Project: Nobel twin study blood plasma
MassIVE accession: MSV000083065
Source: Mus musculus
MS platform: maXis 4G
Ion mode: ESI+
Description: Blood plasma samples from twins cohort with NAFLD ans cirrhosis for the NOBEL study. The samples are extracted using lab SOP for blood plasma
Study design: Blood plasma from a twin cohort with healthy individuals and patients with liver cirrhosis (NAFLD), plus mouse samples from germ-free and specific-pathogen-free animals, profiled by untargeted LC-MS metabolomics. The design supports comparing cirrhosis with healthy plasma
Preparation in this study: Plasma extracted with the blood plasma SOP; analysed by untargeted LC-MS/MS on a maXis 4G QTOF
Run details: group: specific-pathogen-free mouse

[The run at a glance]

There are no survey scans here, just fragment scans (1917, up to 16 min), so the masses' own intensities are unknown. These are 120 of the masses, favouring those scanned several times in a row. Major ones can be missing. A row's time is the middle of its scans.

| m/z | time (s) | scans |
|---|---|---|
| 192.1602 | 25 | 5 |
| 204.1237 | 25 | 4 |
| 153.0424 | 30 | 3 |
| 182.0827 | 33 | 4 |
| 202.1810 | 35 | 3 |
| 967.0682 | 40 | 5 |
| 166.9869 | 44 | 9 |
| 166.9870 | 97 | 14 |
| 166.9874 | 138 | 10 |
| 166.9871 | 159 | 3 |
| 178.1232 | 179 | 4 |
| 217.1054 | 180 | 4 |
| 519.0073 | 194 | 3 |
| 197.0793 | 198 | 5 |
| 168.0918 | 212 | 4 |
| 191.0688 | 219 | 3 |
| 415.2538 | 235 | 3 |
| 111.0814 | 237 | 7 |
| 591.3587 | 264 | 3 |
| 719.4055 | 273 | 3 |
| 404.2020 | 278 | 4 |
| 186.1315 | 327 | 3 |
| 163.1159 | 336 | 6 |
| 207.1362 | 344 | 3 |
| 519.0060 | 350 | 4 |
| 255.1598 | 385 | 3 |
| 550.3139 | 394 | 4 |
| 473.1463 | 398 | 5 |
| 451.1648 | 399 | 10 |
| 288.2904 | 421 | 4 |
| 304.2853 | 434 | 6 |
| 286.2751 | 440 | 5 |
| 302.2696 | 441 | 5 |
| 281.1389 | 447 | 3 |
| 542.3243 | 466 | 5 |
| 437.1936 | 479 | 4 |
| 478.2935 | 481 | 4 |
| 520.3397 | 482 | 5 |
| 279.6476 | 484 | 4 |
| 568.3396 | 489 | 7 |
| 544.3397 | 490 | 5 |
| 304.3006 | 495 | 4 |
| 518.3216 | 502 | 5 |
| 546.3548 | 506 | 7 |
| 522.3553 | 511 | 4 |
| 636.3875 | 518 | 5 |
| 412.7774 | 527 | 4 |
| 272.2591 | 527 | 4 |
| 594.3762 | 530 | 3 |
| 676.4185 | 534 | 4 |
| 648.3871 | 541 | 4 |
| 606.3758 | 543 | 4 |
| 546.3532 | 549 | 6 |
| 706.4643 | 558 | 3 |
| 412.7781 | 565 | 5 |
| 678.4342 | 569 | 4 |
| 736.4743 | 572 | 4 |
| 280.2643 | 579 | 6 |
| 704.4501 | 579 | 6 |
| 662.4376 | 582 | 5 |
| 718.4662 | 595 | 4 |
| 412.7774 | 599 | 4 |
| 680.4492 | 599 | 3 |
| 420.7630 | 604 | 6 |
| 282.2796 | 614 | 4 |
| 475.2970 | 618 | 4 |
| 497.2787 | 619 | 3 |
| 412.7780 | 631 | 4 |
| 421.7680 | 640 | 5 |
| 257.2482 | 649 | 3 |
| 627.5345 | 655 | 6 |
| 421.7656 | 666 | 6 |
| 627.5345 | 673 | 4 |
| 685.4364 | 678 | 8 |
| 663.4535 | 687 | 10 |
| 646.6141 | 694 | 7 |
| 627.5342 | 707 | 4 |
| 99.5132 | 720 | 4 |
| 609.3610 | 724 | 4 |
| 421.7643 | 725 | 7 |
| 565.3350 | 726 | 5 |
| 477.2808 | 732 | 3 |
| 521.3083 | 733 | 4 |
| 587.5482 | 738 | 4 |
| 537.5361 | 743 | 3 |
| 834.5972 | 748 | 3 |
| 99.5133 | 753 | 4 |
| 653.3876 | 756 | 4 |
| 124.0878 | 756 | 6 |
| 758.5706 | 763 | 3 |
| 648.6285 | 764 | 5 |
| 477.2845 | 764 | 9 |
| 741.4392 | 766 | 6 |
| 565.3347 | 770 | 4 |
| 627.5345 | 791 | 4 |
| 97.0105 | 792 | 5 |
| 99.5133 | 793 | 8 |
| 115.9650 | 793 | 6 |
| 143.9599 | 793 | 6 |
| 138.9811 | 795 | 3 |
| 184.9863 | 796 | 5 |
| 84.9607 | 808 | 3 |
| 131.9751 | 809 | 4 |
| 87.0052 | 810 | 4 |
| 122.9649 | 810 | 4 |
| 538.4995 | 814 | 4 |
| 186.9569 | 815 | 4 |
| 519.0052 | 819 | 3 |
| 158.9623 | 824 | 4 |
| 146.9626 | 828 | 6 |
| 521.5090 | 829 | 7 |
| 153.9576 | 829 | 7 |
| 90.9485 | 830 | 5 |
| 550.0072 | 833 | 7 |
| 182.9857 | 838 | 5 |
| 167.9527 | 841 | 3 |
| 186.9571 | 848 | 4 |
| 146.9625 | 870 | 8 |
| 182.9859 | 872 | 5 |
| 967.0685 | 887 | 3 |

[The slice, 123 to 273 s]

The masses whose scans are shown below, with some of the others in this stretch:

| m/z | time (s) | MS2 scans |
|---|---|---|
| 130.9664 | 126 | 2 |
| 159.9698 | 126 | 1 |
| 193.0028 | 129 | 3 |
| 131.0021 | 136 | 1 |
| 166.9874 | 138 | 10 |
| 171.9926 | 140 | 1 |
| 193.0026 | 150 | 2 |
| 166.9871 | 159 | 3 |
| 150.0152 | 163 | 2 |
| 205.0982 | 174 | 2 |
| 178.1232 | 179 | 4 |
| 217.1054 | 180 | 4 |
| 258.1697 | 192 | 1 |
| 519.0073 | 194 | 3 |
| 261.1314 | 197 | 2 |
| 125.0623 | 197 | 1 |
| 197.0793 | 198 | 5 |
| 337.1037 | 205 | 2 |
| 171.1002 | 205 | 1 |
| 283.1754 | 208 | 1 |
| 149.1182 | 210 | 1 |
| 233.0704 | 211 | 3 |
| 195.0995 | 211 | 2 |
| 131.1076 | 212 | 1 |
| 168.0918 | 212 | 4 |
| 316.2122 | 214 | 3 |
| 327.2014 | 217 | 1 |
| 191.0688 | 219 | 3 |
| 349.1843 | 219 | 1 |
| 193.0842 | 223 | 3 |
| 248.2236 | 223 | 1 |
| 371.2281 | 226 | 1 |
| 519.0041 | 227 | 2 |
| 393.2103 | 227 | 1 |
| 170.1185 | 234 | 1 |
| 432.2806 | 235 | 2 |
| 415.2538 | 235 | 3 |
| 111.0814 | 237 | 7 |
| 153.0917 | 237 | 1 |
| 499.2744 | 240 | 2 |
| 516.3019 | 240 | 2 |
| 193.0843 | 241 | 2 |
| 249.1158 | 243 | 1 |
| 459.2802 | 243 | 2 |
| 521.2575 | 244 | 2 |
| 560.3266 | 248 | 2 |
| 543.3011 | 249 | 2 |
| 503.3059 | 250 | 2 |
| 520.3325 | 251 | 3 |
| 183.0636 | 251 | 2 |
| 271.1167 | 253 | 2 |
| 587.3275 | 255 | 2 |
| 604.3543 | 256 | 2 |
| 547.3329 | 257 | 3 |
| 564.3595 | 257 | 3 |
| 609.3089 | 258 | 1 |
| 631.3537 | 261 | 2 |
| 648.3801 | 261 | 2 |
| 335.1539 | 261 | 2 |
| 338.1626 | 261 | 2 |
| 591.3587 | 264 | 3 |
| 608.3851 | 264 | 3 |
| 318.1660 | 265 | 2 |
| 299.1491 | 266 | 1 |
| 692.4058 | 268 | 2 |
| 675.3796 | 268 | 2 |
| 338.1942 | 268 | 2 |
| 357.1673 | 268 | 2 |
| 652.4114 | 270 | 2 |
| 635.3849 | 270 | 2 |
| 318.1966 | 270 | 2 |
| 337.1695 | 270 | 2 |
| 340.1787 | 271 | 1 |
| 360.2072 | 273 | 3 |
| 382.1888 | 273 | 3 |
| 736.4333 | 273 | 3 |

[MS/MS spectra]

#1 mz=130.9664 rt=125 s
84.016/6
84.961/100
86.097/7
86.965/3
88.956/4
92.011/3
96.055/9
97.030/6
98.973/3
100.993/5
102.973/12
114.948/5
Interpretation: Reads as inorganic or metal-containing ion. This scan alone may not settle the call.

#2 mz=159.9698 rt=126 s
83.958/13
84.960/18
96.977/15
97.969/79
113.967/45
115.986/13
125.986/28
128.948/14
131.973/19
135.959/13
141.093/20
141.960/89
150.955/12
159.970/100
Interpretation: Reads as inorganic or metal-containing ion.

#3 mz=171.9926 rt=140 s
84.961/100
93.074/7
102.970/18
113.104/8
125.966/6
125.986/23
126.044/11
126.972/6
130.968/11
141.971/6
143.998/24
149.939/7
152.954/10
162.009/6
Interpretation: Reads as inorganic or metal-containing ion.

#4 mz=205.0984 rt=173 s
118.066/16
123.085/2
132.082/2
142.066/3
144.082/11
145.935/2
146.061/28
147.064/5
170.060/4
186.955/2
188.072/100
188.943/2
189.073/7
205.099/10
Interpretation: [M+H]+, C11H12N2O2, NC(Cc1c[nH]c2ccccc12)C(=O)O, Tryptophan [level 2] Could also be O=C(O)CNCc1c[nH]c2ccccc12.
Assigned peaks:
  m/z 118.066 C8H8N+
  m/z 132.082 C9H10N+
  m/z 142.066 C10H8N+
  m/z 144.082 C10H10N+
  m/z 146.061 C9H8NO+
  m/z 188.072 C11H10NO2+
  m/z 205.099 C11H13N2O2+ precursor

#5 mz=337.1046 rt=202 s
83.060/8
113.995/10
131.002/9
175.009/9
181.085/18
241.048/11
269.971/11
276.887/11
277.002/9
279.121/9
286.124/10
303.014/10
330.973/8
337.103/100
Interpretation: Fragments with one fitting formula: 83.060 C4H7N2+.

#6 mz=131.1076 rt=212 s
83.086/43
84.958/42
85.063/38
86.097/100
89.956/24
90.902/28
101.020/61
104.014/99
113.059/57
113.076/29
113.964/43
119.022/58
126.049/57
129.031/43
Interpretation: Fragments with one fitting formula: 86.097 C5H12N+, 83.086 C6H11+.

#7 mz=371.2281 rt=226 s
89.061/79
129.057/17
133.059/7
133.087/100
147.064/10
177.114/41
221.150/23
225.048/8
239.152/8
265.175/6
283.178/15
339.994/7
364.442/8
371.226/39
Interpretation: Ion formula C16H35O9+; adduct and structure open.
Assigned peaks:
  m/z 89.061 C4H9O2+
  m/z 133.087 C6H13O3+
  m/z 177.114 C8H17O4+
  m/z 283.178 C12H27O7+
  m/z 371.226 C16H35O9+ precursor

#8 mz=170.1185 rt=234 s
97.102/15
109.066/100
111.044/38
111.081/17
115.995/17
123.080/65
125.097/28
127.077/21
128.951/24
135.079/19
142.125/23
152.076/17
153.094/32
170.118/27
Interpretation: Tentative composition C9H16NO2+.

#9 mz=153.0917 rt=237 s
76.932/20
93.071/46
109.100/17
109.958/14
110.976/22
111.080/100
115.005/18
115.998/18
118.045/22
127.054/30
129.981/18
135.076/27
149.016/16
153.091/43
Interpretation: Tentative composition C9H13O2+. This ion alone may not settle the call. Some main peaks are unassigned, so the spectrum may be mixed.

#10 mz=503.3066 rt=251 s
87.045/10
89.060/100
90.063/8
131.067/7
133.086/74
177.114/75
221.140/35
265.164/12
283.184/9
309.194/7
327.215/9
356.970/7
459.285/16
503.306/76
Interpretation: Likely undecaethylene glycol, OCCOCCOCCOCCOCCOCCOCCOCCOCCOCCOCCO (C22H46O12, [M+H]+). This scan alone may not settle the call.
Assigned peaks:
  m/z 87.045 C4H7O2+
  m/z 89.060 C4H9O2+ (piece *CCOCCO)
  m/z 133.086 C6H13O3+ (piece *CCOCCOCCO)
  m/z 177.114 C8H17O4+ (piece *CCOCCOCCOCCO)
  m/z 221.140 C10H21O5+ (piece *CCOCCOCCOCCOCCO)
  m/z 309.194 C14H29O7+ (piece *CCOCCOCCOCCOCCOCCOCCO)
  m/z 503.306 C22H47O12+ precursor
Possible structures for C22H46O12 [M+H]+ (probability):
  undecaethylene glycol, OCCOCCOCCOCCOCCOCCOCCOCCOCCOCCOCCO, p=0.78
  none of these, p=0.22

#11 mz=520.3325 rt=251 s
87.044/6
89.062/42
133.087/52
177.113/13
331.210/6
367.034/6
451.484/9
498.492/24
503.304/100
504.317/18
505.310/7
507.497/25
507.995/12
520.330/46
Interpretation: Elutes with scan 10, and the two masses fit one molecule, C22H46O12, as [M+H]+ there and [M+NH4]+ here. The ion is then C22H50NO12+.

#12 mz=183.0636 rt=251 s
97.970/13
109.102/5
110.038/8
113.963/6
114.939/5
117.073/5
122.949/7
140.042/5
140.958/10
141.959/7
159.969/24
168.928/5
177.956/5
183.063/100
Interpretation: Reads as inorganic or metal-containing ion. This scan alone may not settle the call.

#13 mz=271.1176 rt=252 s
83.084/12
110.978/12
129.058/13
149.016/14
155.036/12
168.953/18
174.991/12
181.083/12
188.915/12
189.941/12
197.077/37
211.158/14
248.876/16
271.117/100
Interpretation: Unknown.

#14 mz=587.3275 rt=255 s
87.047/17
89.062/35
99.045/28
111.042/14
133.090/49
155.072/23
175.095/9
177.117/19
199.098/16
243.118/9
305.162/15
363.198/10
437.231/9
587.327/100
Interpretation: Tentative composition C26H51O14+. This scan alone may not settle the call.

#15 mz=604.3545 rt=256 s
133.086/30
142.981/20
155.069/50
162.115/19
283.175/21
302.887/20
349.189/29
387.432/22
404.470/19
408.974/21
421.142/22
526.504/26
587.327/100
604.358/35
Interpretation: Ion formula C26H54NO14+; adduct and structure open. This scan alone may not settle the call.

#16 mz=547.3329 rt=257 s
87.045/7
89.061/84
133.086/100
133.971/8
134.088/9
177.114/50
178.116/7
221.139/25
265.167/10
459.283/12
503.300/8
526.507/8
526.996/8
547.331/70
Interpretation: Fragments with one fitting formula: 89.061 C4H9O2+, 87.045 C4H7O2+.

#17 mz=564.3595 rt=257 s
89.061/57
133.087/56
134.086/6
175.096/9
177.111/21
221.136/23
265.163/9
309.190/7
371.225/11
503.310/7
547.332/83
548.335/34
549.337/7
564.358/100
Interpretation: Fragments with one fitting formula: 133.087 C6H13O3+, 89.061 C4H9O2+.

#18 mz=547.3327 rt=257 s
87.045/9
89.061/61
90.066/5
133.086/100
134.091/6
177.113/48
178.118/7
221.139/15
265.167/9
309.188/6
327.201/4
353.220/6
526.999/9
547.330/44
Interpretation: Ion formula C24H51O13+; adduct and structure open.
Assigned peaks:
  m/z 87.045 C4H7O2+
  m/z 89.061 C4H9O2+
  m/z 133.086 C6H13O3+
  m/z 177.113 C8H17O4+
  m/z 221.139 C10H21O5+
  m/z 265.167 C12H25O6+
  m/z 353.220 C16H33O8+
  m/z 547.330 C24H51O13+ precursor

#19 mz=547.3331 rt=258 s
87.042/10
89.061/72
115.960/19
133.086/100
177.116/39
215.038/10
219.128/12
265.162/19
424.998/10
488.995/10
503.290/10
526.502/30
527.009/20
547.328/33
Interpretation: Likely dodecaethylene glycol, OCCOCCOCCOCCOCCOCCOCCOCCOCCOCCOCCOCCO (C24H50O13, [M+H]+).
Assigned peaks:
  m/z 89.061 C4H9O2+ (piece *CCOCCO)
  m/z 133.086 C6H13O3+ (piece *CCOCCOCCO)
Possible structures for C24H50O13 [M+H]+ (probability):
  dodecaethylene glycol, OCCOCCOCCOCCOCCOCCOCCOCCOCCOCCOCCOCCO, p=0.83
  none of these, p=0.17

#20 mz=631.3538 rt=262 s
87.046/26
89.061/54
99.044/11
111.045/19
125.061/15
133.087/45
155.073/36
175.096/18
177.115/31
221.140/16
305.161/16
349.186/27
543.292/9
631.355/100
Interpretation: Tentative composition C28H55O15+. This scan alone may not settle the call.

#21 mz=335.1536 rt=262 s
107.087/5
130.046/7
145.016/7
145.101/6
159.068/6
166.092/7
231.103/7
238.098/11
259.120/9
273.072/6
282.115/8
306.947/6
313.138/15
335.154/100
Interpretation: Fragments with one fitting formula: 107.087 C8H11+.

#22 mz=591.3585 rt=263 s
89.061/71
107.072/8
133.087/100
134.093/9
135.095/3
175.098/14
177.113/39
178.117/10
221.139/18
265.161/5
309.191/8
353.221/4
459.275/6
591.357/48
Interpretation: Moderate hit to HO-PEG13-OH, OCCOCCOCCOCCOCCOCCOCCOCCOCCOCCOCCOCCOCCO; C26H54O14 as [M+H]+. The formula is firmer than the structure.
Assigned peaks:
  m/z 89.061 C4H9O2+
  m/z 133.087 C6H13O3+
  m/z 175.098 C8H15O4+
  m/z 177.113 C8H17O4+
  m/z 221.139 C10H21O5+
  m/z 265.161 C19H21O+
  m/z 591.357 C26H55O14+ precursor

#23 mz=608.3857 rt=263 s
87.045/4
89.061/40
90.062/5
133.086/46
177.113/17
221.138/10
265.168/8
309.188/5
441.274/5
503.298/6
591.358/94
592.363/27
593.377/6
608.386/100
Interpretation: Appears at about the same time as scan 22, and together they fit one molecule, C26H54O14, as [M+H]+ there and [M+NH4]+ here. The ion is then C26H58NO14+.

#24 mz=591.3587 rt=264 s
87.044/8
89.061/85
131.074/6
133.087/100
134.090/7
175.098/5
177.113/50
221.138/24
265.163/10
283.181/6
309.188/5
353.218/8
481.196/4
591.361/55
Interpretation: Likely HO-PEG13-OH, OCCOCCOCCOCCOCCOCCOCCOCCOCCOCCOCCOCCOCCO (C26H54O14, [M+H]+). Class: Organooxygen compounds.
Assigned peaks:
  m/z 87.044 C4H7O2+
  m/z 89.061 C4H9O2+ (piece *CCOCCO)
  m/z 133.087 C6H13O3+ (piece *CCOCCOCCO)
  m/z 175.098 C8H15O4+
  m/z 177.113 C8H17O4+ (piece *CCOCCOCCOCCO)
  m/z 309.188 C21H25O2+
  m/z 353.218 C16H33O8+ (piece *CCOCCOCCOCCOCCOCCOCCOCCO)
  m/z 591.361 C26H55O14+ precursor
Possible structures for C26H54O14 [M+H]+ (probability):
  HO-PEG13-OH, OCCOCCOCCOCCOCCOCCOCCOCCOCCOCCOCCOCCOCCO, p=0.72
  none of these, p=0.28

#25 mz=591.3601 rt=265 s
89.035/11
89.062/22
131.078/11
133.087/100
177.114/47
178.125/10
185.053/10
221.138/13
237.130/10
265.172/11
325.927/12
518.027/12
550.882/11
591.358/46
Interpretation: Likely HO-PEG13-OH, OCCOCCOCCOCCOCCOCCOCCOCCOCCOCCOCCOCCOCCO (C26H54O14, [M+H]+).
Assigned peaks:
  m/z 133.087 C6H13O3+ (piece *CCOCCOCCO)
  m/z 177.114 C8H17O4+ (piece *CCOCCOCCOCCO)
  m/z 591.358 C26H55O14+ precursor
Possible structures for C26H54O14 [M+H]+ (probability):
  HO-PEG13-OH, OCCOCCOCCOCCOCCOCCOCCOCCOCCOCCOCCOCCOCCO, p=0.83
  none of these, p=0.17

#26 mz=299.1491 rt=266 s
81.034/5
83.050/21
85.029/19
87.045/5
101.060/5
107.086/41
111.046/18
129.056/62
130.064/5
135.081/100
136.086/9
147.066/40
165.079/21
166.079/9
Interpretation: C15H23O6+; most likely C15H22O6 as [M+H]+. No structure assigned.
Assigned peaks:
  m/z 81.034 C5H5O+
  m/z 83.050 C5H7O+
  m/z 85.029 C4H5O2+
  m/z 87.045 C4H7O2+
  m/z 101.060 C5H9O2+
  m/z 107.086 C8H11+
  m/z 129.056 C6H9O3+
  m/z 135.081 C9H11O+
  m/z 147.066 C6H11O4+
Possible structures for C15H22O6 [M+H]+ (probability):
  Cc1ccc(C2OCC(O)C(C(O)C(O)CO)O2)cc1C, p=0.17
  Cc1ccc(C2OC(CO)C(O)C(C(O)CO)O2)cc1C, p=0.08
  Cc1ccc(C2OCC(O)C(C(O)C(O)CO)O2)c(C)c1, p=0.06
  none of these, p=0.69

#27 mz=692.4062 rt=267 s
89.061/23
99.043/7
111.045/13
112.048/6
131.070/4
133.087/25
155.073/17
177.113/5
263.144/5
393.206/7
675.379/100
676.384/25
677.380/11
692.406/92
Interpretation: Tentative composition C30H62NO16+. This ion alone may not settle the call.

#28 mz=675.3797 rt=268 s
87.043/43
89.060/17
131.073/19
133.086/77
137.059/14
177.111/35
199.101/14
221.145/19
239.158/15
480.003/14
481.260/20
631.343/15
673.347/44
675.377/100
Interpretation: Fragments with one fitting formula: 89.060 C4H9O2+.

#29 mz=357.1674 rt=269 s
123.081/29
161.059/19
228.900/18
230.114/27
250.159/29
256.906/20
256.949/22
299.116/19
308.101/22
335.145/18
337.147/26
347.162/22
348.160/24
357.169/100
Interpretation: Tentative composition C19H26NaO5+. Some main peaks are unassigned, so the spectrum may be mixed.

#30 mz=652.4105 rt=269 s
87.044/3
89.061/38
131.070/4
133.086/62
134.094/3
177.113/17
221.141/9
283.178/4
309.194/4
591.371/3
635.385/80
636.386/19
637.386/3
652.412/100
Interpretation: Ion formula C28H62NO15+; adduct and structure open.
Assigned peaks:
  m/z 89.061 C4H9O2+
  m/z 131.070 C6H11O3+
  m/z 133.086 C6H13O3+
  m/z 177.113 C8H17O4+
  m/z 221.141 C10H21O5+
  m/z 283.178 C12H27O7+
  m/z 635.385 C28H59O15+
  m/z 652.412 C28H62NO15+ precursor

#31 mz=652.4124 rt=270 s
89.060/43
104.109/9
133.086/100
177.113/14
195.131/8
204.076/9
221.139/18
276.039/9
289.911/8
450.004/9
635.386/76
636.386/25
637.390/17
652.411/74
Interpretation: Ion formula C28H62NO15+; adduct and structure open.
Assigned peaks:
  m/z 89.060 C4H9O2+
  m/z 133.086 C6H13O3+
  m/z 177.113 C8H17O4+
  m/z 221.139 C10H21O5+
  m/z 635.386 C28H59O15+
  m/z 636.386 C27H58NO15+
  m/z 652.411 C28H62NO15+ precursor

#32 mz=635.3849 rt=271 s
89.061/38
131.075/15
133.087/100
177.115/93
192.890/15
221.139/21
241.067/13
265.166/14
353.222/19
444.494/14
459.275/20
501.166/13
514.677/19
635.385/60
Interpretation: Likely HO-PEG14-OH, OCCOCCOCCOCCOCCOCCOCCOCCOCCOCCOCCOCCOCCOCCO (C28H58O15, [M+H]+).

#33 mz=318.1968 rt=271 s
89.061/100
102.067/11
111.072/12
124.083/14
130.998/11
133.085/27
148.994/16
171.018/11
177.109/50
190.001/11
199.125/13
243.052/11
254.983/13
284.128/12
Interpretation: Fragments with one fitting formula: 102.067 C3H8N3O+, 89.061 C4H9O2+.

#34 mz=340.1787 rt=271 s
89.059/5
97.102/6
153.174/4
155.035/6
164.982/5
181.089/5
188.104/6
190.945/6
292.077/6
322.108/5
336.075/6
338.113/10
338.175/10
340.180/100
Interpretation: Fragments with one fitting formula: 97.102 C7H13+, 89.059 C4H9O2+.

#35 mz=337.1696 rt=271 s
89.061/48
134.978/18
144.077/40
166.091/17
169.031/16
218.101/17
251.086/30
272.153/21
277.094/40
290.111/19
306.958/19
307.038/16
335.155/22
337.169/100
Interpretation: Fragments with one fitting formula: 144.077 C5H10N3O2+, 89.061 C4H9O2+.

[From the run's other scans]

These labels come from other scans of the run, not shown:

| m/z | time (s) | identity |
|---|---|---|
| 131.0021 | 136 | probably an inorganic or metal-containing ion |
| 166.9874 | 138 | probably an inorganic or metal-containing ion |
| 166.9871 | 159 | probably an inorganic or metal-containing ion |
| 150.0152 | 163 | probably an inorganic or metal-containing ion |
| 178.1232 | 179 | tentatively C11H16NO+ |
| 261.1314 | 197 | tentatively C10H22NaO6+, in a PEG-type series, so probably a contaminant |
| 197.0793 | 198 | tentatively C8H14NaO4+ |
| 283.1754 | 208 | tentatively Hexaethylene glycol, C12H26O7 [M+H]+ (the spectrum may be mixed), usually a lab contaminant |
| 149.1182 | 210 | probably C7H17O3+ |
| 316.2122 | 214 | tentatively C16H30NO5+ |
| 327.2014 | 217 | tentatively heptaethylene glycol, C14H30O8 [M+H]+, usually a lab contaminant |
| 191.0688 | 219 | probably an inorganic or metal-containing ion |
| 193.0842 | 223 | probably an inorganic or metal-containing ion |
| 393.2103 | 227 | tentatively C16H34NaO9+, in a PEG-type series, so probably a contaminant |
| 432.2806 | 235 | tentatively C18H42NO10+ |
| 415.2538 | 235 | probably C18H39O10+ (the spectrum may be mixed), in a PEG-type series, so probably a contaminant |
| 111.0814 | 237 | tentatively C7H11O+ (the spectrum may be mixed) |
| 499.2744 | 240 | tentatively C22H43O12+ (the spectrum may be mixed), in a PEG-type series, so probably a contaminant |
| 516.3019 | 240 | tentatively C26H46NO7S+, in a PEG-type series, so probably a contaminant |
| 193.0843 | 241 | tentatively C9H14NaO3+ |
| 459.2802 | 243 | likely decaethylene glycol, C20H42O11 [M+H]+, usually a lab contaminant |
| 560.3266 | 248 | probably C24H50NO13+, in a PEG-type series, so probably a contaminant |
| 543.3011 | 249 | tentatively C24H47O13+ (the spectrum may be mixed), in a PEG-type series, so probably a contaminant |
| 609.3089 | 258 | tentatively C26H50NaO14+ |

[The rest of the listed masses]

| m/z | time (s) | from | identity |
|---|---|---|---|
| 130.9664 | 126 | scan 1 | probably an inorganic or metal-containing ion |
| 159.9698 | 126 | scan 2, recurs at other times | probably an inorganic or metal-containing ion (perhaps background, or a peak's tail) |
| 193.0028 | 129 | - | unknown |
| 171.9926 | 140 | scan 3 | probably an inorganic or metal-containing ion |
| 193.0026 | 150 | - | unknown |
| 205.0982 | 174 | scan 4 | putatively Tryptophan or an isomer, C11H12N2O2 [M+H]+ |
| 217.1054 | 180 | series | likely an ethoxylated polymer, in a series with steps of C2H4O |
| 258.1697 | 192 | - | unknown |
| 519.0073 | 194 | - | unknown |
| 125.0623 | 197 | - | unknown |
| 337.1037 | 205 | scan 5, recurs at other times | unknown (perhaps background, or a peak's tail) |
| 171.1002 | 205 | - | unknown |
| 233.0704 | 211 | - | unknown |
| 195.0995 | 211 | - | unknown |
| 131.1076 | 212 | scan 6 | unknown |
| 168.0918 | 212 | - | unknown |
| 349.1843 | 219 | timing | probably [M+Na]+ of the molecule that gives 327.2014 (tentatively heptaethylene glycol), usually a lab contaminant |
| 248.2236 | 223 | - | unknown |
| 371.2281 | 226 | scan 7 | C16H35O9+, in a PEG-type series, so probably a contaminant |
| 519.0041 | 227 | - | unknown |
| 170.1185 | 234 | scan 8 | tentatively C9H16NO2+ |
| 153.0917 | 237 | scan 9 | tentatively C9H13O2+ (the spectrum may be mixed) |
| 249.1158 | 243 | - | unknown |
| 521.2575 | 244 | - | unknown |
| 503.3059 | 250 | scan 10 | likely undecaethylene glycol, C22H46O12 [M+H]+, usually a lab contaminant |
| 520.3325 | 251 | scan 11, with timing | probably [M+NH4]+ of the molecule that gives 503.3059 (likely undecaethylene glycol), usually a lab contaminant |
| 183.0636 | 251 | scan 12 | probably an inorganic or metal-containing ion |
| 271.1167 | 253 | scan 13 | unknown |
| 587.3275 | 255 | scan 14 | tentatively C26H51O14+, in a PEG-type series, so probably a contaminant |
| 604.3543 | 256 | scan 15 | probably C26H54NO14+, in a PEG-type series, so probably a contaminant |
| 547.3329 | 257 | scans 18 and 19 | likely dodecaethylene glycol, C24H50O13 [M+H]+, usually a lab contaminant |
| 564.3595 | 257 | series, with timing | probably [M+NH4]+ of the molecule that gives 547.3329 (likely dodecaethylene glycol), usually a lab contaminant |
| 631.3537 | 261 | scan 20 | tentatively C28H55O15+, in a PEG-type series, so probably a contaminant |
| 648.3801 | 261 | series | likely an ethoxylated polymer, in a series with steps of C2H4O |
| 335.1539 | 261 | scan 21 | unknown |
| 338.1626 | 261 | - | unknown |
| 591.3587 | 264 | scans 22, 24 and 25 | likely HO-PEG13-OH, C26H54O14 [M+H]+, usually a lab contaminant |
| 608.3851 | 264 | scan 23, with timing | probably [M+NH4]+ of the molecule that gives 591.3587 (likely HO-PEG13-OH), usually a lab contaminant |
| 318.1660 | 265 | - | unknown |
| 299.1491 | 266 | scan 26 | probably C15H22O6 [M+H]+ |
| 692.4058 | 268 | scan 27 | tentatively C30H62NO16+, in a PEG-type series, so probably a contaminant |
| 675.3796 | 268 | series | likely an ethoxylated polymer, in a series with steps of C2H4O |
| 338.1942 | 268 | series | likely an ethoxylated polymer, in a series with steps of C2H4O |
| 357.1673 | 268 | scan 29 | tentatively C19H26NaO5+ (the spectrum may be mixed) |
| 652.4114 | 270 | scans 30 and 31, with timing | probably [M+NH4]+ of the molecule that gives 635.3849 (likely HO-PEG14-OH), usually a lab contaminant |
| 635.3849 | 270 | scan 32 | likely HO-PEG14-OH, C28H58O15 [M+H]+, usually a lab contaminant |
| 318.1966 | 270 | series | likely an ethoxylated polymer, in a series with steps of C2H4O |
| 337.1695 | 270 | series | likely an ethoxylated polymer, in a series with steps of C2H4O |
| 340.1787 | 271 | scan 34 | unknown |
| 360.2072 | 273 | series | likely an ethoxylated polymer, in a series with steps of C2H4O |
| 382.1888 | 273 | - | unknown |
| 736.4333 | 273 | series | likely an ethoxylated polymer, in a series with steps of C2H4O |

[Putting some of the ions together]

- At 217 s, 2 masses probably come from one molecule, tentatively heptaethylene glycol (C14H30O8), usually a lab contaminant: 327.2014 [M+H]+ and 349.1843 [M+Na]+.
- At 250 s, 2 masses probably come from one molecule, likely undecaethylene glycol (C22H46O12), usually a lab contaminant: 503.3059 [M+H]+ and 520.3325 [M+NH4]+.
- At 257 s, 2 masses probably come from one molecule, likely dodecaethylene glycol (C24H50O13), usually a lab contaminant: 547.3329 [M+H]+ and 564.3595 [M+NH4]+.
- At 264 s, 2 masses probably come from one molecule, likely HO-PEG13-OH (C26H54O14), usually a lab contaminant: 591.3587 [M+H]+ and 608.3851 [M+NH4]+.
- At 270 s, 2 masses probably come from one molecule, likely HO-PEG14-OH (C28H58O15), usually a lab contaminant: 635.3849 [M+H]+ and 652.4114 [M+NH4]+.